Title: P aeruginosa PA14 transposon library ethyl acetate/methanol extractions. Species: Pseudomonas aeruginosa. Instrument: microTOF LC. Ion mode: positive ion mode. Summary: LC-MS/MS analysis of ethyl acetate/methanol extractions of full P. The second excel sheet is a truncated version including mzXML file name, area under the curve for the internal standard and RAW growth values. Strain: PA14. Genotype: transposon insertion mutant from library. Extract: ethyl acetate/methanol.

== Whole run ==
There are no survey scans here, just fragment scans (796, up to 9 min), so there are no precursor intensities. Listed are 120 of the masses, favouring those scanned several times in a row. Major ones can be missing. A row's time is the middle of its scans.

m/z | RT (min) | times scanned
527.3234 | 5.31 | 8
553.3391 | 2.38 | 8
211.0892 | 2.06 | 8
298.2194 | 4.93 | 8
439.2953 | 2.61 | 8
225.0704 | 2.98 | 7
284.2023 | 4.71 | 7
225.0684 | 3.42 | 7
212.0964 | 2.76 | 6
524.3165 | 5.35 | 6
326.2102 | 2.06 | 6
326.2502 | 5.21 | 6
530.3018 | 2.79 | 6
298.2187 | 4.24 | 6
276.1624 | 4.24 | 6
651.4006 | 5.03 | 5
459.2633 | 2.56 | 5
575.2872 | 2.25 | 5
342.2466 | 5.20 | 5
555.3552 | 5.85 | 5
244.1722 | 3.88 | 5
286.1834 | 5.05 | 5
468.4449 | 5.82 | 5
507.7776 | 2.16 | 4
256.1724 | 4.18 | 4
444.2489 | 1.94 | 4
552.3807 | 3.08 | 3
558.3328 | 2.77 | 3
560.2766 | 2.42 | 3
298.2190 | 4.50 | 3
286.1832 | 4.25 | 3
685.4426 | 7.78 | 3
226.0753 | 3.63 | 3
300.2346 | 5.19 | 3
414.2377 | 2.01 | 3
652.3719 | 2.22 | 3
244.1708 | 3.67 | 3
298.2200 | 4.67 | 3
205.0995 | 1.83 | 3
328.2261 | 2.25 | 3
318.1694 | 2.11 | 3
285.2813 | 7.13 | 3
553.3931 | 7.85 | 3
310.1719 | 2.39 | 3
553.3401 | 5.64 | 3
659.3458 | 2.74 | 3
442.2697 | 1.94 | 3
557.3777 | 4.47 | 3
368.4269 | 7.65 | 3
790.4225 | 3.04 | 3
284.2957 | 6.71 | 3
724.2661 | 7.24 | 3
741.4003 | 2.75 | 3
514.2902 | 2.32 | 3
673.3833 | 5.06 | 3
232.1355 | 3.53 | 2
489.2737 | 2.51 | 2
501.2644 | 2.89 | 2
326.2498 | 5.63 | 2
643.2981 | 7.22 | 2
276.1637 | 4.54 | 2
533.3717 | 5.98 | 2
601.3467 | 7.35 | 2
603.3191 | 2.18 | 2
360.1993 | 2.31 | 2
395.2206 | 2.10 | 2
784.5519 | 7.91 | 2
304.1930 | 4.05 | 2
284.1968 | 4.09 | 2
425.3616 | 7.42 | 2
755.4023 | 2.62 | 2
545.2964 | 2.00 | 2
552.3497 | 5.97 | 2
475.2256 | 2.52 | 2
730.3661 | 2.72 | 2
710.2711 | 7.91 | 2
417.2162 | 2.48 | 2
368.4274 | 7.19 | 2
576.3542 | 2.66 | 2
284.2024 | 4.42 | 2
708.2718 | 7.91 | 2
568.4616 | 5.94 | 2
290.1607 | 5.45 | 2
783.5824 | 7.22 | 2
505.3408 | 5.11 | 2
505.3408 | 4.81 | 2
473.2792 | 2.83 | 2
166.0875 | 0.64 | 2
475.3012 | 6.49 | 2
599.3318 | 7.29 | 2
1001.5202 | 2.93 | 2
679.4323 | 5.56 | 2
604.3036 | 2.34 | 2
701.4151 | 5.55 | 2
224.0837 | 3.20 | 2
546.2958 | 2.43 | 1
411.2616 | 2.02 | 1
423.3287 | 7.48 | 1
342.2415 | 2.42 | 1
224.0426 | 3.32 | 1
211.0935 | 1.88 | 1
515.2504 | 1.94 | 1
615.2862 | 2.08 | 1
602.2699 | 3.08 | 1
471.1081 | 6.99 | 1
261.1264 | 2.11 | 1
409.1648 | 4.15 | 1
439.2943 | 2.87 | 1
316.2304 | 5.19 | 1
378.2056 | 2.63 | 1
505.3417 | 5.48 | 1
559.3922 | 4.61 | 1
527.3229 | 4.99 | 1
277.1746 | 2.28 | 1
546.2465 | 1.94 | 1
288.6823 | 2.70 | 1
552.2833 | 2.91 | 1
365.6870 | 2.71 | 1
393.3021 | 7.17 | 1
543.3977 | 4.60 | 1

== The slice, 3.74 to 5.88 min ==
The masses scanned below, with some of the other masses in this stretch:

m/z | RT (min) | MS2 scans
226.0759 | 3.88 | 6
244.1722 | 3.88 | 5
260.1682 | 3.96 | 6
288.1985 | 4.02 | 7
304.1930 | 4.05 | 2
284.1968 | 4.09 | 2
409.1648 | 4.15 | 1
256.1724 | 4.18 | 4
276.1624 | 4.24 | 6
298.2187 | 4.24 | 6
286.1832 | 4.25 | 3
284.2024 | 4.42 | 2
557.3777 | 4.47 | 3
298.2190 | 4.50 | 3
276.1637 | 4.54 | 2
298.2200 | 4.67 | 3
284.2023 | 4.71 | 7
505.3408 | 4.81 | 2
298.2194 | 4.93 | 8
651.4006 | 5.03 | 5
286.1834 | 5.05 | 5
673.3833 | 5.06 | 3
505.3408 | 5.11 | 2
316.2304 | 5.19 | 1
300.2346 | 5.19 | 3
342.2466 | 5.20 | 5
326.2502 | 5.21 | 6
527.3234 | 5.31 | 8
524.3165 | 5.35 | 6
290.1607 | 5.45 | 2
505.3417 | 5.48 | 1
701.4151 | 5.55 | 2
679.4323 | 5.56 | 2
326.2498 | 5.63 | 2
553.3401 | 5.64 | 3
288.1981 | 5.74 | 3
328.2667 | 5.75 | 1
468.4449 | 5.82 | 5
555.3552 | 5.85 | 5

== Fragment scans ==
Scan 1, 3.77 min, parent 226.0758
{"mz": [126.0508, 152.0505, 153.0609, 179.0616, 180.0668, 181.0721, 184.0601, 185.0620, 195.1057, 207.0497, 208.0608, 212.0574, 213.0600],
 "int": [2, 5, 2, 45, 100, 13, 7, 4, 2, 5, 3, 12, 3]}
Reads as calcium adduct ion (CaC6H18O6+). This scan alone may not settle the call.

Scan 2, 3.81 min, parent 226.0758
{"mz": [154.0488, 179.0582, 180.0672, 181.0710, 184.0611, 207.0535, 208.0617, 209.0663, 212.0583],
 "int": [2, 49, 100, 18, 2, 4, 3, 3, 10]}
Reads as calcium adduct ion (CaC6H18O6+). This scan alone may not settle the call.

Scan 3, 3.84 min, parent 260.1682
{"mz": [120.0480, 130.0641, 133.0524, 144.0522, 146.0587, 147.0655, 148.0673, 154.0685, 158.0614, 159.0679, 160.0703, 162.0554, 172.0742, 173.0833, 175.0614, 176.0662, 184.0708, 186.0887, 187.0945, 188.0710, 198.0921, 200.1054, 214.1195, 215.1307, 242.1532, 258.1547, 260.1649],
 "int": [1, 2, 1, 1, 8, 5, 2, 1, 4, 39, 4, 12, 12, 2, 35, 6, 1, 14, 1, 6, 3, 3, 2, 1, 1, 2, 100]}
Reads as calcium adduct ion (CaC15H26N+).

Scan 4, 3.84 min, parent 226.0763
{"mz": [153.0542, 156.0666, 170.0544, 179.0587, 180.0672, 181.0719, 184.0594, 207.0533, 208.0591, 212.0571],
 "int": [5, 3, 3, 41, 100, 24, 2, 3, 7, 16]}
Reads as calcium adduct ion (CaC6H18O6+). This scan alone may not settle the call.

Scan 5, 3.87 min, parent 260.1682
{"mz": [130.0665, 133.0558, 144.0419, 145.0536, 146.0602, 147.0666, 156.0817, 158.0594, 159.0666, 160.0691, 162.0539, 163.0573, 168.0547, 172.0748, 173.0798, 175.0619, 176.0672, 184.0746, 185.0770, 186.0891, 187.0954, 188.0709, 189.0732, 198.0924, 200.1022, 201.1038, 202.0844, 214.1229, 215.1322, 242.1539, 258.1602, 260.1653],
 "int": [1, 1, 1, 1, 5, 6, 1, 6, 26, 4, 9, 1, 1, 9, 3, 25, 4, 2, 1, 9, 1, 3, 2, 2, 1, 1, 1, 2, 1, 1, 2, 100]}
Reads as calcium adduct ion (CaC15H26N+).

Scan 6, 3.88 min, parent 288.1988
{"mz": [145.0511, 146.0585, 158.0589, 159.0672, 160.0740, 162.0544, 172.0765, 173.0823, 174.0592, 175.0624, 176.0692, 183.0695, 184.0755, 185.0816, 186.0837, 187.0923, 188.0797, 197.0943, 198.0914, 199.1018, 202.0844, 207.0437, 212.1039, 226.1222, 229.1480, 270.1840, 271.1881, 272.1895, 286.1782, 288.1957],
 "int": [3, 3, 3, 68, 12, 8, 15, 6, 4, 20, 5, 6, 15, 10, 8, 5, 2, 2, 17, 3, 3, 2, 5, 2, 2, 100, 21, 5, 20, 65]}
Tentative composition C18H26NO2+. This scan alone may not settle the call.
Assigned peaks:
  160.0740 = C10H10NO+
  162.0544 = C9H8NO2+
  172.0765 = C11H10NO+
  176.0692 = C10H10NO2+
  270.1840 = C18H24NO+ (loss of H2O)
  288.1957 = C18H26NO2+ (precursor)

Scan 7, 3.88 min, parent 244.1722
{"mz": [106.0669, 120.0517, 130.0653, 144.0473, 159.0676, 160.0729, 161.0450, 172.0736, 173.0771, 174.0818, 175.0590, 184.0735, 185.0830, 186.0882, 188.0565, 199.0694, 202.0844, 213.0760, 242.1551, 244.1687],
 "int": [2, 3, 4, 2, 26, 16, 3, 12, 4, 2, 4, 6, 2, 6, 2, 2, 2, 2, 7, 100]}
Tentative composition C16H22NO+. This scan alone may not settle the call.

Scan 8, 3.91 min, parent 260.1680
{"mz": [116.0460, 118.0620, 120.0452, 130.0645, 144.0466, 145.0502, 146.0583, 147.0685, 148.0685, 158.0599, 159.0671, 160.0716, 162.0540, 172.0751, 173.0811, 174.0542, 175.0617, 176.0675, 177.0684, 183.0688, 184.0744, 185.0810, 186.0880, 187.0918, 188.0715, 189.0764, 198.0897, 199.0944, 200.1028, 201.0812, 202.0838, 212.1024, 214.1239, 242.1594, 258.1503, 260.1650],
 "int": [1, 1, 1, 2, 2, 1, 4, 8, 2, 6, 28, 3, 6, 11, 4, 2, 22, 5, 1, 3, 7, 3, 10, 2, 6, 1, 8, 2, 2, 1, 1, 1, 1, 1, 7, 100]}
Reads as calcium adduct ion (CaC15H26N+).

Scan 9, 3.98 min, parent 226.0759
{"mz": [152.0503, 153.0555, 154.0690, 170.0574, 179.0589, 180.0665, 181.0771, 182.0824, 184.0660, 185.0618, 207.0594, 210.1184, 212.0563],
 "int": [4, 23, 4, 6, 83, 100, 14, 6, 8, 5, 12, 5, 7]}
Reads as calcium adduct ion (CaC6H18O6+). This scan alone may not settle the call.

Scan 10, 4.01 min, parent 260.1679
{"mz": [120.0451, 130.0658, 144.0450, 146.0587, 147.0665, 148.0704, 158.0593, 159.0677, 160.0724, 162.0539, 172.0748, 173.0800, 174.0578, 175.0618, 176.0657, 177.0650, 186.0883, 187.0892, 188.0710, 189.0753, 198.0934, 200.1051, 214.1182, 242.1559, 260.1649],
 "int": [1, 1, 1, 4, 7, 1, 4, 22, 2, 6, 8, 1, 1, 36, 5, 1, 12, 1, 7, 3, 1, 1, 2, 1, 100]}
Reads as calcium adduct ion (CaC15H26N+).

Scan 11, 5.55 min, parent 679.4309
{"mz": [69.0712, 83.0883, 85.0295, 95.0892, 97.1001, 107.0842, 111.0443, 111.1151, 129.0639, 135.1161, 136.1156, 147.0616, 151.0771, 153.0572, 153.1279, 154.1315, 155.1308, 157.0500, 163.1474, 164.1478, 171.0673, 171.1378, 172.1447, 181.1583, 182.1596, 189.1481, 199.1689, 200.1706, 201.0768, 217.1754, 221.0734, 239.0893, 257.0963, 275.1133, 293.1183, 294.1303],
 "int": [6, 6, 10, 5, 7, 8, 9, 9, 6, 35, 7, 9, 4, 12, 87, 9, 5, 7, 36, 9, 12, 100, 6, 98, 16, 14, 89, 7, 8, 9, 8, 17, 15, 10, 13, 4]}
Tentatively CCCCCCCCCC(CC(=O)OC(CCCCCCC)CC(=O)O)OC1OC(C)C(O)C(O)C1OC1OC(C)C(O)C(O)C1O or a related isomer (C34H62O13, [M+H]+). Likely class: Fatty Acyls.
Candidates for C34H62O13 [M+H]+, with the chance of each:
  CCCCCCCCCC(CC(=O)OC(CCCCCCC)CC(=O)O)OC1OC(C)C(O)C(O)C1OC1OC(C)C(O)C(O)C1O 0.18
  CCCCCCCCCC(CC(=O)O)OC(=O)CC(CCCCCCC)OC1OC(C)C(O)C(O)C1OC1OC(C)C(O)C(O)C1O 0.14
  none of these 0.68
Assigned peaks:
  69.0712 = C5H9+
  85.0295 = C4H5O2+
  97.1001 = C7H13+
  107.0842 = C8H11+
  111.0443 = C6H7O2+
  111.1151 = C8H15+
  135.1161 = C10H15+
  151.0771 = C9H11O2+
  153.1279 = C10H17O+
  157.0500 = C7H9O4+
  163.1474 = C12H19+
  171.1378 = C10H19O2+
  181.1583 = C12H21O+
  189.1481 = C10H21O3+
  199.1689 = C12H23O2+
  201.0768 = C9H13O5+
  239.0893 = C12H15O5+
  257.0963 = C19H13O+
  275.1133 = C12H19O7+
  293.1183 = C19H17O3+

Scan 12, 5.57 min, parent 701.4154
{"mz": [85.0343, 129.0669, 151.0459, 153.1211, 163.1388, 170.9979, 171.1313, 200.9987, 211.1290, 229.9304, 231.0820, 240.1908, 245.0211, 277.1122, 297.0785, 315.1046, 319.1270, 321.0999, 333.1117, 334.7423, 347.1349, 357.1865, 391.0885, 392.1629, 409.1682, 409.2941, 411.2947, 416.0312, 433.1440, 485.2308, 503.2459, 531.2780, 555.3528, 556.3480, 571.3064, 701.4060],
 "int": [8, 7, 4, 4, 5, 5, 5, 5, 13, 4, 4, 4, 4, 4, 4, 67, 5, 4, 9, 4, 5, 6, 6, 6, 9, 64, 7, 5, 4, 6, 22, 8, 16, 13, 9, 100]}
Comes out with scan 11, and the two masses fit one molecule, C34H62O13, as [M+H]+ there and [M+Na]+ here. The ion is then C34H62NaO13+.
Assigned peaks:
  200.9987 = C5H6NaO7+
  211.1290 = C10H20NaO3+
  391.0885 = C13H20NaO12+
  411.2947 = C20H43O8+
  485.2308 = C22H38NaO10+
  571.3064 = C27H48NaO11+
  701.4060 = C34H62NaO13+ (precursor)

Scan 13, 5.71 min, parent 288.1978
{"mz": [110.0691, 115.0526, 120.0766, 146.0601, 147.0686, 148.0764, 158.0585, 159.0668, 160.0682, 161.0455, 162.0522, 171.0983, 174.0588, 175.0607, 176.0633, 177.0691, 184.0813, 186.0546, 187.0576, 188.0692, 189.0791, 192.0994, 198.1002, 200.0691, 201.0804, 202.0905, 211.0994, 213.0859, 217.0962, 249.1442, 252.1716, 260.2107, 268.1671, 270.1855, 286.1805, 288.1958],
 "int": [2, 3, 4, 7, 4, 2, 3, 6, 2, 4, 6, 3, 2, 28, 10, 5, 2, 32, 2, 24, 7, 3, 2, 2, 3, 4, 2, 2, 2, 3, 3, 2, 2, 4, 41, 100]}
Composition C18H26NO2+; not identified further.

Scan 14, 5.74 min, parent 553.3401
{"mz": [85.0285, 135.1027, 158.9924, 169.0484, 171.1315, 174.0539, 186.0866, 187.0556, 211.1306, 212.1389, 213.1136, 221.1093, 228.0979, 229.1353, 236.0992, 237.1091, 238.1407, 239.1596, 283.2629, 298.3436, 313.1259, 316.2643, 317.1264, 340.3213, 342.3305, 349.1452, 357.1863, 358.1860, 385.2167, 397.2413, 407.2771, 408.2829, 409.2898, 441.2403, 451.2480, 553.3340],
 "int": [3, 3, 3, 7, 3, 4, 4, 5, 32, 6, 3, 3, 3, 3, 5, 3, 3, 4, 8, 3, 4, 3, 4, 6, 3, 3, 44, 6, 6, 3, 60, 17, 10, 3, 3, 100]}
Likely formula C28H50O9 ([M+Na]+, ion C28H50NaO9+). This scan alone may not settle the call.
Candidates for C28H50O9 [M+Na]+, with the chance of each:
  CCCCCCC=CCC(CC(=O)OC(CCCCCCC)CC(=O)O)OC1OC(C)C(O)C(O)C1O 0.16
  CCCCCCCC=CC(CC(=O)O)OC(=O)CC(CCCCCCC)OC1OC(C)C(O)C(O)C1O (in silico) 0.05
  none of these 0.79
Assigned peaks:
  85.0285 = C4H5O2+
  135.1027 = C6H15O3+
  158.9924 = C5H3O6+
  213.1136 = C11H17O4+
  237.1091 = C11H18NaO4+
  239.1596 = C12H24NaO3+
  283.2629 = C18H35O2+
  317.1264 = C14H21O8+
  357.1863 = C16H30NaO7+
  385.2167 = C18H34NaO7+
  407.2771 = C22H40NaO5+
  409.2898 = C22H42NaO5+
  553.3340 = C28H50NaO9+ (precursor)

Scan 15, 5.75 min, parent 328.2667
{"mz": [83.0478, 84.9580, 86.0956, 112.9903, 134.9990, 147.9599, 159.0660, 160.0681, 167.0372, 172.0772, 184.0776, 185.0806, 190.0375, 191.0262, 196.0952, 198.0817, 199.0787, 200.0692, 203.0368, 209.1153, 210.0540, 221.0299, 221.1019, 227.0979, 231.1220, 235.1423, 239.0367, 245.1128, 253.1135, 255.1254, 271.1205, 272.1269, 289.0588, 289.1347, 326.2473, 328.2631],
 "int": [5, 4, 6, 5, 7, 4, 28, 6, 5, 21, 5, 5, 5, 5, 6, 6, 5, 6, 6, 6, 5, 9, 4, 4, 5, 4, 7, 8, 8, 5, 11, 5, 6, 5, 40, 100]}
Tentative composition C22H34NO+. This scan alone may not settle the call.

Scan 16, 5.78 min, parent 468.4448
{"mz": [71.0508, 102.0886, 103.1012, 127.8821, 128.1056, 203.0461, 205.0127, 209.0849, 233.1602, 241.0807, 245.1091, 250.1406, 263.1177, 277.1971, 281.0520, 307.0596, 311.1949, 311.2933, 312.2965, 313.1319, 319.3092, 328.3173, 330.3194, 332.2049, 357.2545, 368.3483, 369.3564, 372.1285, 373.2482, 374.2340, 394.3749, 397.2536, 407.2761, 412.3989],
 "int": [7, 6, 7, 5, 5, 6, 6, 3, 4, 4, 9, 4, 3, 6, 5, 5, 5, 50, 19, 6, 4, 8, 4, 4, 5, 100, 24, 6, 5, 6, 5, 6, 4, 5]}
Tentatively CCCCCCCCCCCCCCCCCC(=O)OCCN1C(C)(C)CC(O)CC1(C)C or a related isomer (C29H57NO3, [M+H]+). This scan alone may not settle the call.
Assigned peaks:
  71.0508 = C4H7O+
  128.1056 = C7H14NO+
  311.2933 = C20H39O2+
  328.3173 = C20H42NO2+
  368.3483 = C23H46NO2+

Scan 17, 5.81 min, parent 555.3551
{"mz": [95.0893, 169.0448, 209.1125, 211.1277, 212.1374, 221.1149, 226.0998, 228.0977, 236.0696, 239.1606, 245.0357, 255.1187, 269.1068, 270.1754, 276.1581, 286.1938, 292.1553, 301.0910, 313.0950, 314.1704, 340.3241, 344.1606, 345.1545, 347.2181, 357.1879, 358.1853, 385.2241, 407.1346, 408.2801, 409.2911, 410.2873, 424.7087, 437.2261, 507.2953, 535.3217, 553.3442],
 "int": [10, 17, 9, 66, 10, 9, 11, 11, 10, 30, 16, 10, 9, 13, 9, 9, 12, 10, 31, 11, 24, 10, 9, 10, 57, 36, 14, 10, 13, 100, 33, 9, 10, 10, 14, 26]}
Tentatively CCCCCCCCCC(CC(=O)O)OC(=O)CC(CCCCCCC)OC1OC(C)C(O)C(O)C1O or a related isomer (C28H52O9, [M+Na]+). This scan alone may not settle the call.
Candidates for C28H52O9 [M+Na]+, with the chance of each:
  CCCCCCCCCC(CC(=O)O)OC(=O)CC(CCCCCCC)OC1OC(C)C(O)C(O)C1O 0.34
  CCCCCCCCCC(CC(=O)OC(CCCCCCC)CC(=O)O)OC1OC(C)C(O)C(O)C1O 0.11
  none of these 0.55
Assigned peaks:
  209.1125 = C10H18NaO3+
  239.1606 = C12H24NaO3+
  347.2181 = C19H32NaO4+
  409.2911 = C22H42NaO5+

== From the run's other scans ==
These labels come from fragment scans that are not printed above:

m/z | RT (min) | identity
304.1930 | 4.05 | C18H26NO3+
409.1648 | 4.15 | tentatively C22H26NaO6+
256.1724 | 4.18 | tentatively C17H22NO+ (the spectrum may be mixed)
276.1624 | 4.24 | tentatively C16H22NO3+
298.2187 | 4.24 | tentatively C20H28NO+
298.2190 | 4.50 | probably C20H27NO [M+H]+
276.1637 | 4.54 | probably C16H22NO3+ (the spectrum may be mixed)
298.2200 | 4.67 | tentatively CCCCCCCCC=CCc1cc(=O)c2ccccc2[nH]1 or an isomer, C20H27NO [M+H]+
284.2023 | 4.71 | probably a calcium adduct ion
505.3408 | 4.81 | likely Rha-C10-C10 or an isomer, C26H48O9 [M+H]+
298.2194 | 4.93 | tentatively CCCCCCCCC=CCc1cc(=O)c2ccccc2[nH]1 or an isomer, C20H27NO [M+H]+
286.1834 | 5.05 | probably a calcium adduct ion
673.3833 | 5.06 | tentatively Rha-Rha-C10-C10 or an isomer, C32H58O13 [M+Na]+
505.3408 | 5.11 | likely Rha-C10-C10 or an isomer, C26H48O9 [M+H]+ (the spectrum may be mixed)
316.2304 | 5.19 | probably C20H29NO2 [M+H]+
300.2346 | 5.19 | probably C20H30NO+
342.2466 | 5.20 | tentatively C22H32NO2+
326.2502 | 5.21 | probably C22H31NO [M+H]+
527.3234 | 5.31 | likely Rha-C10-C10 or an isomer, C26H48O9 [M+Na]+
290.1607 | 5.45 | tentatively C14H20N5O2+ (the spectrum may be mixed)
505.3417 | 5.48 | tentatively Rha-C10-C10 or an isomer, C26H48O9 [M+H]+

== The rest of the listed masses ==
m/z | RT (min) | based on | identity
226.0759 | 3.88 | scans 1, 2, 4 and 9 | probably a calcium adduct ion
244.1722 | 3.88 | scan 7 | tentatively C16H22NO+
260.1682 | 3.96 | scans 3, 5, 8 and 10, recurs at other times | probably a calcium adduct ion (perhaps background, or a peak's tail)
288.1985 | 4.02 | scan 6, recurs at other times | tentatively C18H26NO2+ (perhaps background, or a peak's tail)
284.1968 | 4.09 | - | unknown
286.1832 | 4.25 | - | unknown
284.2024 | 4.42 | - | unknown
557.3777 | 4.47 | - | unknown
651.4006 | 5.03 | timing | probably [M+H]+ of the molecule that gives 673.3833 (tentatively Rha-Rha-C10-C10 or an isomer)
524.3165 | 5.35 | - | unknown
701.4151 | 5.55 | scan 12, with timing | probably [M+Na]+ of the molecule that gives 679.4323 (C34H62O13)
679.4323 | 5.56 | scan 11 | tentatively CCCCCCCCCC(CC(=O)OC(CCCCCCC)CC(=O)O)OC1OC(C)C(O)C(O)C1OC1OC(C)C(O)C(O)C1O or an isomer, C34H62O13 [M+H]+
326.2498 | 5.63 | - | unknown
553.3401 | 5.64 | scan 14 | probably C28H50O9 [M+Na]+
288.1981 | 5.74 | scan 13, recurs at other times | probably C18H26NO2+ (perhaps background, or a peak's tail)
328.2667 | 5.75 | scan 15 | tentatively C22H34NO+
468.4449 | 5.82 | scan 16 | tentatively CCCCCCCCCCCCCCCCCC(=O)OCCN1C(C)(C)CC(O)CC1(C)C or an isomer, C29H57NO3 [M+H]+, usually a lab contaminant
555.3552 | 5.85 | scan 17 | tentatively CCCCCCCCCC(CC(=O)O)OC(=O)CC(CCCCCCC)OC1OC(C)C(O)C(O)C1O or an isomer, C28H52O9 [M+Na]+

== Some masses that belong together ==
- At 5.06 min, 2 masses probably come from one molecule, tentatively Rha-Rha-C10-C10 or an isomer (C32H58O13): 673.3833 [M+Na]+ and 651.4006 [M+H]+.
- At 5.56 min, 2 masses probably come from one molecule, tentatively CCCCCCCCCC(CC(=O)OC(CCCCCCC)CC(=O)O)OC1OC(C)C(O)C(O)C1OC1OC(C)C(O)C(O)C1O or an isomer (C34H62O13): 679.4323 [M+H]+ and 701.4151 [M+Na]+.